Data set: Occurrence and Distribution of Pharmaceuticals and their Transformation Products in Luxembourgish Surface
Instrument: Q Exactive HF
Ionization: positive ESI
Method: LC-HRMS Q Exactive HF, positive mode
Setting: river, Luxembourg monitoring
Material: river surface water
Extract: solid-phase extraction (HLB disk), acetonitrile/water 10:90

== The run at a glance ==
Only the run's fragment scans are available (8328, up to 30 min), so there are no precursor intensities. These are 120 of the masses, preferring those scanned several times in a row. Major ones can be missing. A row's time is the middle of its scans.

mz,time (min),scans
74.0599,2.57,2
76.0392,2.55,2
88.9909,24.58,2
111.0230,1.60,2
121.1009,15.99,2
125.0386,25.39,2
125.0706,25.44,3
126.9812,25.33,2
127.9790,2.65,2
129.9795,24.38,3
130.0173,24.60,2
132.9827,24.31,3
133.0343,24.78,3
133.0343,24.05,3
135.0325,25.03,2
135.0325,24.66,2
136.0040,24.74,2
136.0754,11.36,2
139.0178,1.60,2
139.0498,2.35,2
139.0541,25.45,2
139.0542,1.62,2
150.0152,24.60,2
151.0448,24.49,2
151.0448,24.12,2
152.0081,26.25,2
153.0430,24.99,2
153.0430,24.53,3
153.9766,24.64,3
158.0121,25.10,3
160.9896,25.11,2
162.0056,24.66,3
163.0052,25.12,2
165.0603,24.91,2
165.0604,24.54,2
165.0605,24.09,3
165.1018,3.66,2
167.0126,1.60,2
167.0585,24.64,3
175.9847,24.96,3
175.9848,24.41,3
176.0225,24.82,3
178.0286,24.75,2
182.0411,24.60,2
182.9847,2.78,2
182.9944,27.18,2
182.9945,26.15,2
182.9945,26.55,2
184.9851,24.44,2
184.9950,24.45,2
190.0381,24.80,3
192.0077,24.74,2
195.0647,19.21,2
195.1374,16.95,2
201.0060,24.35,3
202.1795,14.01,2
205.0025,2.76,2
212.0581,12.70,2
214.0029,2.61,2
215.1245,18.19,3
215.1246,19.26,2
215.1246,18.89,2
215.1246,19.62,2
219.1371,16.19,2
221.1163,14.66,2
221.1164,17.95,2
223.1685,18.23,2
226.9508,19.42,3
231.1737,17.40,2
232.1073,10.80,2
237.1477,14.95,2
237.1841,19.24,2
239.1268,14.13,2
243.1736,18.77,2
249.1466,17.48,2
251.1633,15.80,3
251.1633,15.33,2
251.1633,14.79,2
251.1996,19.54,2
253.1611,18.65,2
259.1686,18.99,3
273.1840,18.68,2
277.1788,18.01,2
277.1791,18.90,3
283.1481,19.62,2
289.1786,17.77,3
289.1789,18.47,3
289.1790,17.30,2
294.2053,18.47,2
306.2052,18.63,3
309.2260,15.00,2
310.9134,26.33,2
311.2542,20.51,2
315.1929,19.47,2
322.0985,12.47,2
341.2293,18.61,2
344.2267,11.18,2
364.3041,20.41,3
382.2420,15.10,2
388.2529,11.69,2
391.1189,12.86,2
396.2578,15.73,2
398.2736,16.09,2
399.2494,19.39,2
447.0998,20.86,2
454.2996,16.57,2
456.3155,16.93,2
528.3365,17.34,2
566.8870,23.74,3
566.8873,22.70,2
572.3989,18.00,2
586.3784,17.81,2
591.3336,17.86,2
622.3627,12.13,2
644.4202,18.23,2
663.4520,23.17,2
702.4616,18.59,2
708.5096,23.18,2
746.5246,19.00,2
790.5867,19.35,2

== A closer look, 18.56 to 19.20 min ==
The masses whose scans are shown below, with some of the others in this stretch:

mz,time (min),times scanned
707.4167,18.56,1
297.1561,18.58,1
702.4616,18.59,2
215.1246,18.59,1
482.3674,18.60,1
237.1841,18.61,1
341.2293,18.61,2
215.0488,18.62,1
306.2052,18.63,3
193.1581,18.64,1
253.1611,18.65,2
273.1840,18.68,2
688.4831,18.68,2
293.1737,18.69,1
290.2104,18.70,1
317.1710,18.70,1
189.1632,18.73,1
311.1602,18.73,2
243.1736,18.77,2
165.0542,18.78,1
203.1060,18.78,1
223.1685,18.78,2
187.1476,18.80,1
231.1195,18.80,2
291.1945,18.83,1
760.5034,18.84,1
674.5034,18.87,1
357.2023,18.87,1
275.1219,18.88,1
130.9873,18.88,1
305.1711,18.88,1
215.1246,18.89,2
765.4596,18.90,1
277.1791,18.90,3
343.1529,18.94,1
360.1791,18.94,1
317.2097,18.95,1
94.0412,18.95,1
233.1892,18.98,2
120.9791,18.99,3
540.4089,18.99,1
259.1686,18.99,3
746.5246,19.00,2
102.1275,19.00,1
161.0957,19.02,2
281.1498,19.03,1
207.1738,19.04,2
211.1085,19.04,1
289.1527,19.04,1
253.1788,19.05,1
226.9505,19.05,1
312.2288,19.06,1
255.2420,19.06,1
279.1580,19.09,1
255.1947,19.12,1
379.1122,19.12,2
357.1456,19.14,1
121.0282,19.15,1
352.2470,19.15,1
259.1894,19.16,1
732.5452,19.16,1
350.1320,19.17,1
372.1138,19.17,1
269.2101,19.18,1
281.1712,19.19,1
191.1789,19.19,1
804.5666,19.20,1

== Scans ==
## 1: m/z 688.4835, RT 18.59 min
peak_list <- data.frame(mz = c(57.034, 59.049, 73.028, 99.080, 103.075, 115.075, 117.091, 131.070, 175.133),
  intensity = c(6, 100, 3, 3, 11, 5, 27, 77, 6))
C33H70NO13+; most likely C33H66O13 as [M+NH4]+. No structure assigned. Likely class: Organooxygen compounds.
Chance of each structure for C33H66O13 [M+NH4]+: 10% CC(O)COC(C)COC(C)COC(C)COC(C)COC(C)COC(C)COC(C)COC(C)COC(C)COC(C)C(=O)O (in silico) | 8% CC(O)COC(C)COC(C)COC(C)COC(C)COC(C)COC(C)COC(C)COC(C)COC(C)COCCC(=O)O | 82% other
Annotated peaks: 175.133 C9H19O3+ | 131.070 C6H11O3+ | 117.091 C6H13O2+ | 115.075 C6H11O2+ | 103.075 C5H11O2+ | 59.049 C3H7O+ | 57.034 C3H5O+

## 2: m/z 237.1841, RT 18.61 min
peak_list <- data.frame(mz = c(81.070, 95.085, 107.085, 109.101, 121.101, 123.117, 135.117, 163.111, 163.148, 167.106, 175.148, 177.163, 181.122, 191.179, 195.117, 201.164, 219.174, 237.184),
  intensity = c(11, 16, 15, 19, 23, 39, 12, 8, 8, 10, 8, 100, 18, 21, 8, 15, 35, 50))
Ion formula C15H25O2+; adduct and structure open.
Annotated peaks: 237.184 C15H25O2+ (precursor) | 219.174 C15H23O+ (loss of H2O) | 201.164 C15H21+ (loss of 2 H2O) | 191.179 C14H23+ (loss of CH2O2) | 181.122 C11H17O2+ (loss of C4H8) | 177.163 C13H21+ (loss of C2H4O2) | 175.148 C13H19+ (loss of C2H6O2) | 167.106 C10H15O2+ (loss of C5H10) | 163.148 C12H19+ (loss of C3H6O2) | 163.111 C11H15O+ (loss of C4H10O) | 135.117 C10H15+ (loss of C5H10O2) | 123.117 C9H15+ (loss of C6H10O2) | 121.101 C9H13+ (loss of C6H12O2) | 109.101 C8H13+ (loss of C7H12O2) | 107.085 C8H11+ (loss of C7H14O2) | 95.085 C7H11+ (loss of C8H14O2) | 81.070 C6H9+ (loss of C9H16O2)

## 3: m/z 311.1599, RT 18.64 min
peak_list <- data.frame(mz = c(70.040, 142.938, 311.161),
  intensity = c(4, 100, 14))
Best ion formula, uncertain: C18H24NaO3+. Another ion of the same compound would help confirm this. Some main peaks are unassigned, so the spectrum may be mixed.

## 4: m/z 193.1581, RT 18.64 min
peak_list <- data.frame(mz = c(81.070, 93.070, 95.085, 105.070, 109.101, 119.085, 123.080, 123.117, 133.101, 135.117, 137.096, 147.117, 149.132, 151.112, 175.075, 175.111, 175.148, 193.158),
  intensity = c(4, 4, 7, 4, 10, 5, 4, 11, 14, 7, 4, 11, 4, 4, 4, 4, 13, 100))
Ion formula C13H21O+; adduct and structure open.
Annotated peaks: 193.158 C13H21O+ (precursor) | 175.148 C13H19+ (loss of H2O) | 151.112 C10H15O+ (loss of C3H6) | 149.132 C11H17+ (loss of C2H4O) | 147.117 C11H15+ (loss of C2H6O) | 137.096 C9H13O+ (loss of C4H8) | 135.117 C10H15+ (loss of C3H6O) | 133.101 C10H13+ (loss of C3H8O) | 123.117 C9H15+ (loss of C4H6O) | 123.080 C8H11O+ (loss of C5H10) | 119.085 C9H11+ (loss of C4H10O) | 109.101 C8H13+ (loss of C5H8O) | 105.070 C8H9+ (loss of C5H12O) | 95.085 C7H11+ (loss of C6H10O) | 93.070 C7H9+ (loss of C6H12O) | 81.070 C6H9+ (loss of C7H12O)

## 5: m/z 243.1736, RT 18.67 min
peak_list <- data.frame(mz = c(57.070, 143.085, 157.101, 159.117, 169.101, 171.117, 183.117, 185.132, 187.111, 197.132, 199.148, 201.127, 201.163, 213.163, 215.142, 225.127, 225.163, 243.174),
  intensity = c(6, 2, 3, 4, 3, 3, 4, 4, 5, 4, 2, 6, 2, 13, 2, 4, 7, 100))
Ion formula C17H23O+; adduct and structure open.
Annotated peaks: 243.174 C17H23O+ (precursor) | 225.163 C17H21+ (loss of H2O) | 215.142 C15H19O+ (loss of C2H4) | 213.163 C16H21+ (loss of CH2O) | 201.163 C15H21+ (loss of C2H2O) | 201.127 C14H17O+ (loss of C3H6) | 199.148 C15H19+ (loss of C2H4O) | 197.132 C15H17+ (loss of C2H6O) | 187.111 C13H15O+ (loss of C4H8) | 185.132 C14H17+ (loss of C3H6O) | 183.117 C14H15+ (loss of C3H8O) | 171.117 C13H15+ (loss of C4H8O) | 169.101 C13H13+ (loss of C4H10O) | 159.117 C12H15+ (loss of C5H8O) | 157.101 C12H13+ (loss of C5H10O) | 143.085 C11H11+ (loss of C6H12O) | 57.070 C4H9+ (loss of C13H14O)

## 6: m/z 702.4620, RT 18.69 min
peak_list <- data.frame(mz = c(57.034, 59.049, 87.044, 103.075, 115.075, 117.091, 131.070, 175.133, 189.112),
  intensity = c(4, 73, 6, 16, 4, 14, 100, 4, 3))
C33H68NO14+; most likely C33H64O14 as [M+NH4]+. No structure assigned.
Annotated peaks: 131.070 C6H11O3+ | 117.091 C6H13O2+ | 115.075 C6H11O2+ | 103.075 C5H11O2+ | 87.044 C4H7O2+ | 59.049 C3H7O+

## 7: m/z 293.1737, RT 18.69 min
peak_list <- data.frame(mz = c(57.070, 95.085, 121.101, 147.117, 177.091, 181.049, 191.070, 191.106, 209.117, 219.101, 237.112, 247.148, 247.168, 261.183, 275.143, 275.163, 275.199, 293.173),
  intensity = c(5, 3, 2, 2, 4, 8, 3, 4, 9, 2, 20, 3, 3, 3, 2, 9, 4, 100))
Ion formula C17H25O4+; adduct and structure open.
Annotated peaks: 293.173 C17H25O4+ (precursor) | 275.163 C17H23O3+ (loss of H2O) | 247.168 C16H23O2+ (loss of CH2O2) | 237.112 C13H17O4+ (loss of C4H8) | 219.101 C13H15O3+ (loss of C4H10O) | 209.117 C12H17O3+ (loss of C5H8O) | 191.106 C12H15O2+ (loss of C5H10O2) | 191.070 C11H11O3+ (loss of C6H14O) | 181.049 C9H9O4+ (loss of C8H16) | 177.091 C11H13O2+ (loss of C6H12O2) | 147.117 C11H15+ (loss of C6H10O4) | 121.101 C9H13+ (loss of C8H12O4) | 95.085 C7H11+ (loss of C10H14O4) | 57.070 C4H9+

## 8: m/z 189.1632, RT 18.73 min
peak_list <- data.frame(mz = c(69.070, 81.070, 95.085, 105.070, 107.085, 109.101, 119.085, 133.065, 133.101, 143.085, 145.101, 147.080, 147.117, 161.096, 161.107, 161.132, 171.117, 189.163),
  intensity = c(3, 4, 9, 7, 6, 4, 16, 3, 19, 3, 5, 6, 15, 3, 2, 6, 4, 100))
Ion formula C14H21+; adduct and structure open.
Annotated peaks: 189.163 C14H21+ (precursor) | 161.132 C12H17+ (loss of C2H4) | 147.117 C11H15+ (loss of C3H6) | 145.101 C11H13+ (loss of C3H8) | 133.101 C10H13+ (loss of C4H8) | 119.085 C9H11+ (loss of C5H10) | 109.101 C8H13+ (loss of C6H8) | 107.085 C8H11+ (loss of C6H10) | 105.070 C8H9+ (loss of C6H12) | 95.085 C7H11+ (loss of C7H10) | 81.070 C6H9+ (loss of C8H12) | 69.070 C5H9+ (loss of C9H12)

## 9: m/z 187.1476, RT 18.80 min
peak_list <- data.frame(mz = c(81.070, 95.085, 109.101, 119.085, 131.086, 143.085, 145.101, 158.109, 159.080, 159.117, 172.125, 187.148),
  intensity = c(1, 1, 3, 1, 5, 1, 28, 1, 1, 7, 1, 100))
Ion formula C14H19+; adduct and structure open.
Annotated peaks: 187.148 C14H19+ (precursor) | 159.117 C12H15+ (loss of C2H4) | 145.101 C11H13+ (loss of C3H6) | 131.086 C10H11+ (loss of C4H8) | 119.085 C9H11+ (loss of C5H8) | 109.101 C8H13+ (loss of C6H6)

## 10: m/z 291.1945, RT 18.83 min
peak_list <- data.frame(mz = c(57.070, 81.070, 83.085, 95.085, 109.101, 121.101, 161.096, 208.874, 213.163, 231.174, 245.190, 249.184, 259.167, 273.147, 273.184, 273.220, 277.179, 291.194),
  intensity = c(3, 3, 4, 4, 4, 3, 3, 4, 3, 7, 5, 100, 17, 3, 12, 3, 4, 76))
Ion formula C18H27O3+; adduct and structure open.
Annotated peaks: 291.194 C18H27O3+ (precursor) | 273.184 C18H25O2+ (loss of H2O) | 249.184 C16H25O2+ (loss of C2H2O) | 245.190 C17H25O+ (loss of CH2O2) | 231.174 C16H23O+ (loss of C2H4O2) | 109.101 C8H13+ (loss of C10H14O3) | 83.085 C6H11+

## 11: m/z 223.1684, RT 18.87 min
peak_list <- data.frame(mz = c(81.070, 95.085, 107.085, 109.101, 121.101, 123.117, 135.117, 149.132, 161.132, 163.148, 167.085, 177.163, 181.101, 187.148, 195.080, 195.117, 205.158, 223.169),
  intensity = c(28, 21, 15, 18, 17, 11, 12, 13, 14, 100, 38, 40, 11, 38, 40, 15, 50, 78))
C14H23O2+; most likely C14H22O2 as [M+H]+. No structure assigned.
Annotated peaks: 223.169 C14H23O2+ (precursor) | 205.158 C14H21O+ (loss of H2O) | 187.148 C14H19+ (loss of 2 H2O) | 177.163 C13H21+ (loss of CH2O2) | 163.148 C12H19+ (loss of C2H4O2) | 161.132 C12H17+ (loss of C2H6O2) | 149.132 C11H17+ (loss of C3H6O2) | 135.117 C10H15+ (loss of C4H8O2) | 123.117 C9H15+ (loss of C5H8O2) | 121.101 C9H13+ (loss of C5H10O2) | 109.101 C8H13+ (loss of C6H10O2) | 107.085 C8H11+ (loss of C6H12O2) | 95.085 C7H11+ (loss of C7H12O2) | 81.070 C6H9+ (loss of C8H14O2)

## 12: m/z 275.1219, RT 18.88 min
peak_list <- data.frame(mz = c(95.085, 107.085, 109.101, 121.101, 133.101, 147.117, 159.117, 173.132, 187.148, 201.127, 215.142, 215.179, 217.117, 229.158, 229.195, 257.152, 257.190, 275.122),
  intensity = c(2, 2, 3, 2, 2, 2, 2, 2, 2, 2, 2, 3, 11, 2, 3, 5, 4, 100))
By mass alone: 173.132 C13H17+, 159.117 C12H15+, 147.117 C11H15+, 133.101 C10H13+, 121.101 C9H13+, 109.101 C8H13+, 107.085 C8H11+, 95.085 C7H11+. Formula: undetermined. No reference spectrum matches.

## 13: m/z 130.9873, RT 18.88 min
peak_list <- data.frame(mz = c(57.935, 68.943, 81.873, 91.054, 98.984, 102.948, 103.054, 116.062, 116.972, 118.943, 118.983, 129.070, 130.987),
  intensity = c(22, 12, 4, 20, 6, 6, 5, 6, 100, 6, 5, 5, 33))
Reads as inorganic or metal-containing ion.

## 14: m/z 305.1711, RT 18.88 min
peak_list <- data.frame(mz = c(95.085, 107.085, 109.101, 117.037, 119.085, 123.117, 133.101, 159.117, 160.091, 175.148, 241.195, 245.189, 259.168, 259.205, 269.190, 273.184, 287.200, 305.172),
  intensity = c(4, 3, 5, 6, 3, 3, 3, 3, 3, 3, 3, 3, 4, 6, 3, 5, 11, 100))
Best ion formula, uncertain: C16H26NaO4+.
Annotated peaks: 305.172 C16H26NaO4+ (precursor) | 175.148 C13H19+ (loss of C3H7NaO4) | 159.117 C12H15+ | 133.101 C10H13+ (loss of C6H13NaO4) | 123.117 C9H15+ (loss of C7H11NaO4) | 119.085 C9H11+ (loss of C7H15NaO4) | 109.101 C8H13+ (loss of C8H13NaO4) | 107.085 C8H11+ (loss of C8H15NaO4) | 95.085 C7H11+

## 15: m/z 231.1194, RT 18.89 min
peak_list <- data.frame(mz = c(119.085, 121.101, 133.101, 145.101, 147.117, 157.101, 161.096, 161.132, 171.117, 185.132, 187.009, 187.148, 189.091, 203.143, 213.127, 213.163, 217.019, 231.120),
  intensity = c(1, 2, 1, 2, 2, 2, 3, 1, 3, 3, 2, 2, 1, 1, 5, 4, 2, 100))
By mass alone: 171.117 C13H15+, 157.101 C12H13+, 147.117 C11H15+, 145.101 C11H13+, 133.101 C10H13+, 121.101 C9H13+, 119.085 C9H11+. Formula: undetermined. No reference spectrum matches.

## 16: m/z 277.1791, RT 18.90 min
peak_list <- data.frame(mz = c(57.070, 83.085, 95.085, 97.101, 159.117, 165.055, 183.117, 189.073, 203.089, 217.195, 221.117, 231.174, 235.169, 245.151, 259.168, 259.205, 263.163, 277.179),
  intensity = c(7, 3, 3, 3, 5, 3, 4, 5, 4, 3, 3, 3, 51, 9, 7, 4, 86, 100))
Ion formula C17H25O3+; adduct and structure open.
Annotated peaks: 277.179 C17H25O3+ (precursor) | 263.163 C16H23O3+ (loss of CH2) | 259.168 C17H23O2+ (loss of H2O) | 235.169 C15H23O2+ (loss of C2H2O) | 183.117 C14H15+ | 159.117 C12H15+ (loss of C5H10O3) | 57.070 C4H9+

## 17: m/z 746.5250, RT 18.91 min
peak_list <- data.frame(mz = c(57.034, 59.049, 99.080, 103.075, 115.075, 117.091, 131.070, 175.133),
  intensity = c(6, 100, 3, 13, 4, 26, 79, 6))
C36H76NO14+; most likely C36H72O14 as [M+NH4]+. No structure assigned. Likely class: Organooxygen compounds.
Chance of each structure for C36H72O14 [M+NH4]+: 16% CC(O)COC(C)COC(C)COC(C)COC(C)COC(C)COC(C)COC(C)COC(C)COC(C)COC(C)COCCC(=O)O | 84% other
Annotated peaks: 175.133 C9H19O3+ | 131.070 C6H11O3+ | 117.091 C6H13O2+ | 115.075 C6H11O2+ | 103.075 C5H11O2+ | 59.049 C3H7O+ | 57.034 C3H5O+

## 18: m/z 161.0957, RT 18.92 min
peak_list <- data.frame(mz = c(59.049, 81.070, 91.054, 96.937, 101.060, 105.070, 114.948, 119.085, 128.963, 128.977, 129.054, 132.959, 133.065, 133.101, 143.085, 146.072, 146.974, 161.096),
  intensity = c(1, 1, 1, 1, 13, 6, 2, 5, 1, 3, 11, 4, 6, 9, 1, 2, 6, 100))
Ion formula C11H13O+; adduct and structure open.

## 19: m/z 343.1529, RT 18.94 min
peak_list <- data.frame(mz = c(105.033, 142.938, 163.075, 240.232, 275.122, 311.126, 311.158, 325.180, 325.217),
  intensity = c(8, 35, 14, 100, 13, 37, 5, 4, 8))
Best ion formula, uncertain: C20H23O5+. Another ion of the same compound would help confirm this. Some main peaks are unassigned, so the spectrum may be mixed.

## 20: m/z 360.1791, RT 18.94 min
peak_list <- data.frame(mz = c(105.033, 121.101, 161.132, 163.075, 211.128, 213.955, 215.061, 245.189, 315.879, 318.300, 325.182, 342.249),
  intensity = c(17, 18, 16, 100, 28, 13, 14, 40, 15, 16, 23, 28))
Best ion formula, uncertain: C20H26NO5+. This scan alone may not settle the call.
Annotated peaks: 245.189 C17H25O+ (loss of C3HNO4) | 163.075 C10H11O2+ (loss of C10H15NO3) | 161.132 C12H17+ (loss of C8H9NO5) | 121.101 C9H13+ | 105.033 C7H5O+

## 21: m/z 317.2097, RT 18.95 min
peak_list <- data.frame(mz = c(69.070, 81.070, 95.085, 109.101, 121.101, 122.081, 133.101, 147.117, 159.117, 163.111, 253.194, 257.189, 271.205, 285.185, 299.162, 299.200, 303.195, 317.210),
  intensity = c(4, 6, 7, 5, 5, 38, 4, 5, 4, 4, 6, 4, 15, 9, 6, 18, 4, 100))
Best ion formula, uncertain: C20H29O3+.
Chance of each structure for C20H28O3 [M+H]+: 21% CC(C)(O)c1ccc2c(c1)CCC1C(C)(C(=O)O)CCCC21C | 12% 12-hydroxy-kaura-9(11),16-dien-18-oic acid, C=C1CC23CCC4C(C)(C(=O)O)CCCC4(C)C2=CC(O)C1C3 | 3% CC1(C(=O)O)CCCC2(C)C3=CCC4CC3(C=C4CO)CCC12 | 64% other
Annotated peaks: 317.210 C20H29O3+ (precursor) | 303.195 C19H27O3+ (loss of CH2) | 299.200 C20H27O2+ (loss of H2O) | 285.185 C19H25O2+ (loss of CH4O) | 271.205 C19H27O+ (loss of CH2O2) | 257.189 C18H25O+ (loss of C2H4O2) | 253.194 C19H25+ (loss of CH2O2 + H2O) | 163.111 C11H15O+ (loss of C9H14O2) | 159.117 C12H15+ (loss of C8H14O3) | 147.117 C11H15+ (loss of C9H14O3) | 133.101 C10H13+ (loss of C10H16O3) | 121.101 C9H13+ (loss of C11H16O3) | 109.101 C8H13+ | 95.085 C7H11+ | 81.070 C6H9+ | 69.070 C5H9+

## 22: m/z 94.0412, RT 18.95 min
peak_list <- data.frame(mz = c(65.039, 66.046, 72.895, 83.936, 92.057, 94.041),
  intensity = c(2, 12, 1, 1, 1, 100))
Precursor loses CO to 66.046. By mass alone: 65.039 C5H5+. Formula: undetermined. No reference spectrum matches.

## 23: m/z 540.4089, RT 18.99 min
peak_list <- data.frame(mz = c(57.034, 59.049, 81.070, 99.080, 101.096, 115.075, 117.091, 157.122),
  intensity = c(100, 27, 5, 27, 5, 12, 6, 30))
C27H58NO9+; most likely C27H54O9 as [M+NH4]+. No structure assigned. Likely class: Organooxygen compounds.
Chance of each structure for C27H54O9 [M+NH4]+: 19% C=CCOCC(C)OCC(C)OCC(C)OCC(C)OCC(C)OCC(C)OCC(C)OCC(C)O (in silico) | 3% C=CCOC(C)COC(C)COC(C)COC(C)COC(C)COC(C)COC(C)COC(C)CO (in silico) | 78% other
Annotated peaks: 157.122 C9H17O2+ | 117.091 C6H13O2+ | 115.075 C6H11O2+ | 101.096 C6H13O+ | 99.080 C6H11O+ | 81.070 C6H9+ | 59.049 C3H7O+ | 57.034 C3H5O+

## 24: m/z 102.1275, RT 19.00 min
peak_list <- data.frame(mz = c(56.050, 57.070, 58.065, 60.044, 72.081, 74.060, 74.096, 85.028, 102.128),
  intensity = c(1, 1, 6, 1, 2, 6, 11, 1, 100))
Tentatively Triethylamine, CCN(CC)CC (C6H15N, [M+H]+). Likely class: Organonitrogen compounds.
Chance of each structure for C6H15N [M+H]+: 56% Triethylamine, CCN(CC)CC | 44% other
Annotated peaks: 102.128 C6H16N+ (precursor) | 74.096 C4H12N+ (loss of C2H4) | 72.081 C4H10N+ (loss of C2H6) | 58.065 C3H8N+ (loss of C3H8) | 57.070 C4H9+ (loss of C2H7N)

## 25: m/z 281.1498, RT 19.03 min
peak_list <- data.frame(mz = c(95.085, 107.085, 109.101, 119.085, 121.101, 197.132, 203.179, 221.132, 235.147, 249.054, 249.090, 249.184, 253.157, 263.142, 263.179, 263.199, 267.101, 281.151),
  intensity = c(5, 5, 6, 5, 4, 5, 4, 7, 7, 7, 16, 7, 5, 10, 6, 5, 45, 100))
Best ion formula, uncertain: C17H22NaO2+. Another ion of the same compound would help confirm this.

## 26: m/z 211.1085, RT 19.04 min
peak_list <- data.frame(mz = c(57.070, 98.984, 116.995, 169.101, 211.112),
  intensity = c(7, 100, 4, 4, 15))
C8H20O4P+; most likely C8H19O4P as [M+H]+. No structure assigned.
Annotated peaks: 211.112 C8H20O4P+ (precursor) | 98.984 H4O4P+ (loss of C8H16) | 57.070 C4H9+ (loss of C4H11O4P)

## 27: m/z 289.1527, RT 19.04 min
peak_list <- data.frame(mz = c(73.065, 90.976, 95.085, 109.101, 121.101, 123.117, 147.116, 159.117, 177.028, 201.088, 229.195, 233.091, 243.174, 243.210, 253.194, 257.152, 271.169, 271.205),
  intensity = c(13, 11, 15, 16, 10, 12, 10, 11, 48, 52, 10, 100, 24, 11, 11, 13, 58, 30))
Precursor loses C4H8 to 233.091. By mass alone: 159.117 C12H15+, 147.116 C11H15+, 123.117 C9H15+, 121.101 C9H13+, 109.101 C8H13+, 95.085 C7H11+, 73.065 C4H9O+. Formula: undetermined. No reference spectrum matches.

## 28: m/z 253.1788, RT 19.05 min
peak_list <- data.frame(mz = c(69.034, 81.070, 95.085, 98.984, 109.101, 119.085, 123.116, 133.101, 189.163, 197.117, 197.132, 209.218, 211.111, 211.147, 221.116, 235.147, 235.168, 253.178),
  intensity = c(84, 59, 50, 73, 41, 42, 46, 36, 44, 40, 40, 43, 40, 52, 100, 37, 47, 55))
Ion formula C15H25O3+; adduct and structure open.
Chance of each structure for C15H24O3 [M+H]+: 14% juvenile hormone III acid, CC(=CC(=O)O)CCC=C(C)CCC1OC1(C)C | 86% other
Annotated peaks: 253.178 C15H25O3+ (precursor) | 235.168 C15H23O2+ (loss of H2O) | 197.117 C11H17O3+ (loss of C4H8) | 189.163 C14H21+ (loss of CH2O2 + H2O) | 133.101 C10H13+ (loss of C5H12O3) | 123.116 C9H15+ (loss of C6H10O3) | 119.085 C9H11+ (loss of C6H14O3) | 109.101 C8H13+ (loss of C7H12O3) | 95.085 C7H11+ (loss of C8H14O3) | 81.070 C6H9+ (loss of C9H16O3) | 69.034 C4H5O+ (loss of C11H20O2)

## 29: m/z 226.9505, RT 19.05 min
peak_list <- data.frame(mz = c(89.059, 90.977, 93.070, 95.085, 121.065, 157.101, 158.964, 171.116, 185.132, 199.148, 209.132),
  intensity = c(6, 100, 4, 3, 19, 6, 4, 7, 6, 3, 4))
Reads as salt cluster ion.

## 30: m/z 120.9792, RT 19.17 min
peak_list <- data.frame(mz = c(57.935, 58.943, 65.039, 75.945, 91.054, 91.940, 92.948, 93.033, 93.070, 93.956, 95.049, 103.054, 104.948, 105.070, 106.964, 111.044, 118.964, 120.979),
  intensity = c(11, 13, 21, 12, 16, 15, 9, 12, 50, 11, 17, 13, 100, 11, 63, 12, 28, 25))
Reads as nickel adduct ion (NiC2H7O2+).

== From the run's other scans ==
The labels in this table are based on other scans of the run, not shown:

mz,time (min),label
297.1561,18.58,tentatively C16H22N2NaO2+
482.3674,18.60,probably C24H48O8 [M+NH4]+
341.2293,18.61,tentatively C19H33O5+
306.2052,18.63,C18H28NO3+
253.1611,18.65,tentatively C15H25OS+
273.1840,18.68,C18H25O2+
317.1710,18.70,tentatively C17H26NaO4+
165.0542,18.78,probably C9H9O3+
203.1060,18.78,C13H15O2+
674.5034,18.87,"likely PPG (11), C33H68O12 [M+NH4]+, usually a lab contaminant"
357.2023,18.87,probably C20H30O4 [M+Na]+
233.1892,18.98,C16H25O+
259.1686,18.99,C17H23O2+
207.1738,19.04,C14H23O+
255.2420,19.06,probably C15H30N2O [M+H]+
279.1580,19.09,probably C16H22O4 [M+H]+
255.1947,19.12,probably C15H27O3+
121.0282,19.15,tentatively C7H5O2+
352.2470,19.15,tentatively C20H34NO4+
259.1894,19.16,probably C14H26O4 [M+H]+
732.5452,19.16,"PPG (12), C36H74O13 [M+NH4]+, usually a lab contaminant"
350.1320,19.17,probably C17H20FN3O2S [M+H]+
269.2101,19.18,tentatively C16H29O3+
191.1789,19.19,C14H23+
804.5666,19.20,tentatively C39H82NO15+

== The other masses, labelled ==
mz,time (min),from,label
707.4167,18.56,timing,probably [M+Na]+ of the molecule that gives 702.4616 (C33H64O14)
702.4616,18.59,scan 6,probably C33H64O14 [M+NH4]+
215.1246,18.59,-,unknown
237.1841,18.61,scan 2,C15H25O2+
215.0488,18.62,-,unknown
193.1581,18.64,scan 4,C13H21O+
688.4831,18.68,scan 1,probably C33H66O13 [M+NH4]+
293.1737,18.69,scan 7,C17H25O4+
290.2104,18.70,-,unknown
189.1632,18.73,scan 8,C14H21+
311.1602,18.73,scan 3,tentatively C18H24NaO3+ (the spectrum may be mixed)
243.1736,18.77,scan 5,C17H23O+
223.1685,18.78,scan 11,probably C14H22O2 [M+H]+
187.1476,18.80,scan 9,C14H19+
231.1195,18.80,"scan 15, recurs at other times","unknown (perhaps background, or a peak's tail)"
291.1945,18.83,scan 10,C18H27O3+
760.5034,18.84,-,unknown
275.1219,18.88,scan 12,unknown
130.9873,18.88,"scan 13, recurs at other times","probably an inorganic or metal-containing ion (perhaps background, or a peak's tail)"
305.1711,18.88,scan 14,tentatively C16H26NaO4+
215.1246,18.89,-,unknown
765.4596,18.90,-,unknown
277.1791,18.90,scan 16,C17H25O3+
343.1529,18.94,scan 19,tentatively C20H23O5+ (the spectrum may be mixed)
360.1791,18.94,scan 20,tentatively C20H26NO5+
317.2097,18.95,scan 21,tentatively C20H29O3+
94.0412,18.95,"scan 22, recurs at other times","unknown (perhaps background, or a peak's tail)"
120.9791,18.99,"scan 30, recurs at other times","probably a nickel adduct ion (perhaps background, or a peak's tail)"
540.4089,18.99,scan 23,probably C27H54O9 [M+NH4]+
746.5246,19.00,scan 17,probably C36H72O14 [M+NH4]+
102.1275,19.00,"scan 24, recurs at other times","tentatively Triethylamine, C6H15N [M+H]+, usually a lab contaminant (perhaps background, or a peak's tail)"
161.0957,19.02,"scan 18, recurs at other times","probably C11H13O+ (perhaps background, or a peak's tail)"
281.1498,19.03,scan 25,tentatively C17H22NaO2+
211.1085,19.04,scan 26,probably C8H19O4P [M+H]+
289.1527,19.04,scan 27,unknown
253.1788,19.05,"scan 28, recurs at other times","C15H25O3+ (perhaps background, or a peak's tail)"
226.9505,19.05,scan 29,probably a salt cluster ion
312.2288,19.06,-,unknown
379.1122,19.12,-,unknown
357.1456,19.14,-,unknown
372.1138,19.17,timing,probably [M+Na]+ of the molecule that gives 350.1320 (C17H20FN3O2S)
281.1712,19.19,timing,probably [M+Na]+ of the molecule that gives 259.1894 (C14H26O4)

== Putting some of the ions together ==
- At 18.59 min, 2 masses probably come from one molecule, C33H64O14: 702.4616 [M+NH4]+ and 707.4167 [M+Na]+.
- At 19.16 min, 2 masses probably come from one molecule, C14H26O4: 259.1894 [M+H]+ and 281.1712 [M+Na]+.
- At 19.17 min, 2 masses probably come from one molecule, C17H20FN3O2S: 350.1320 [M+H]+ and 372.1138 [M+Na]+.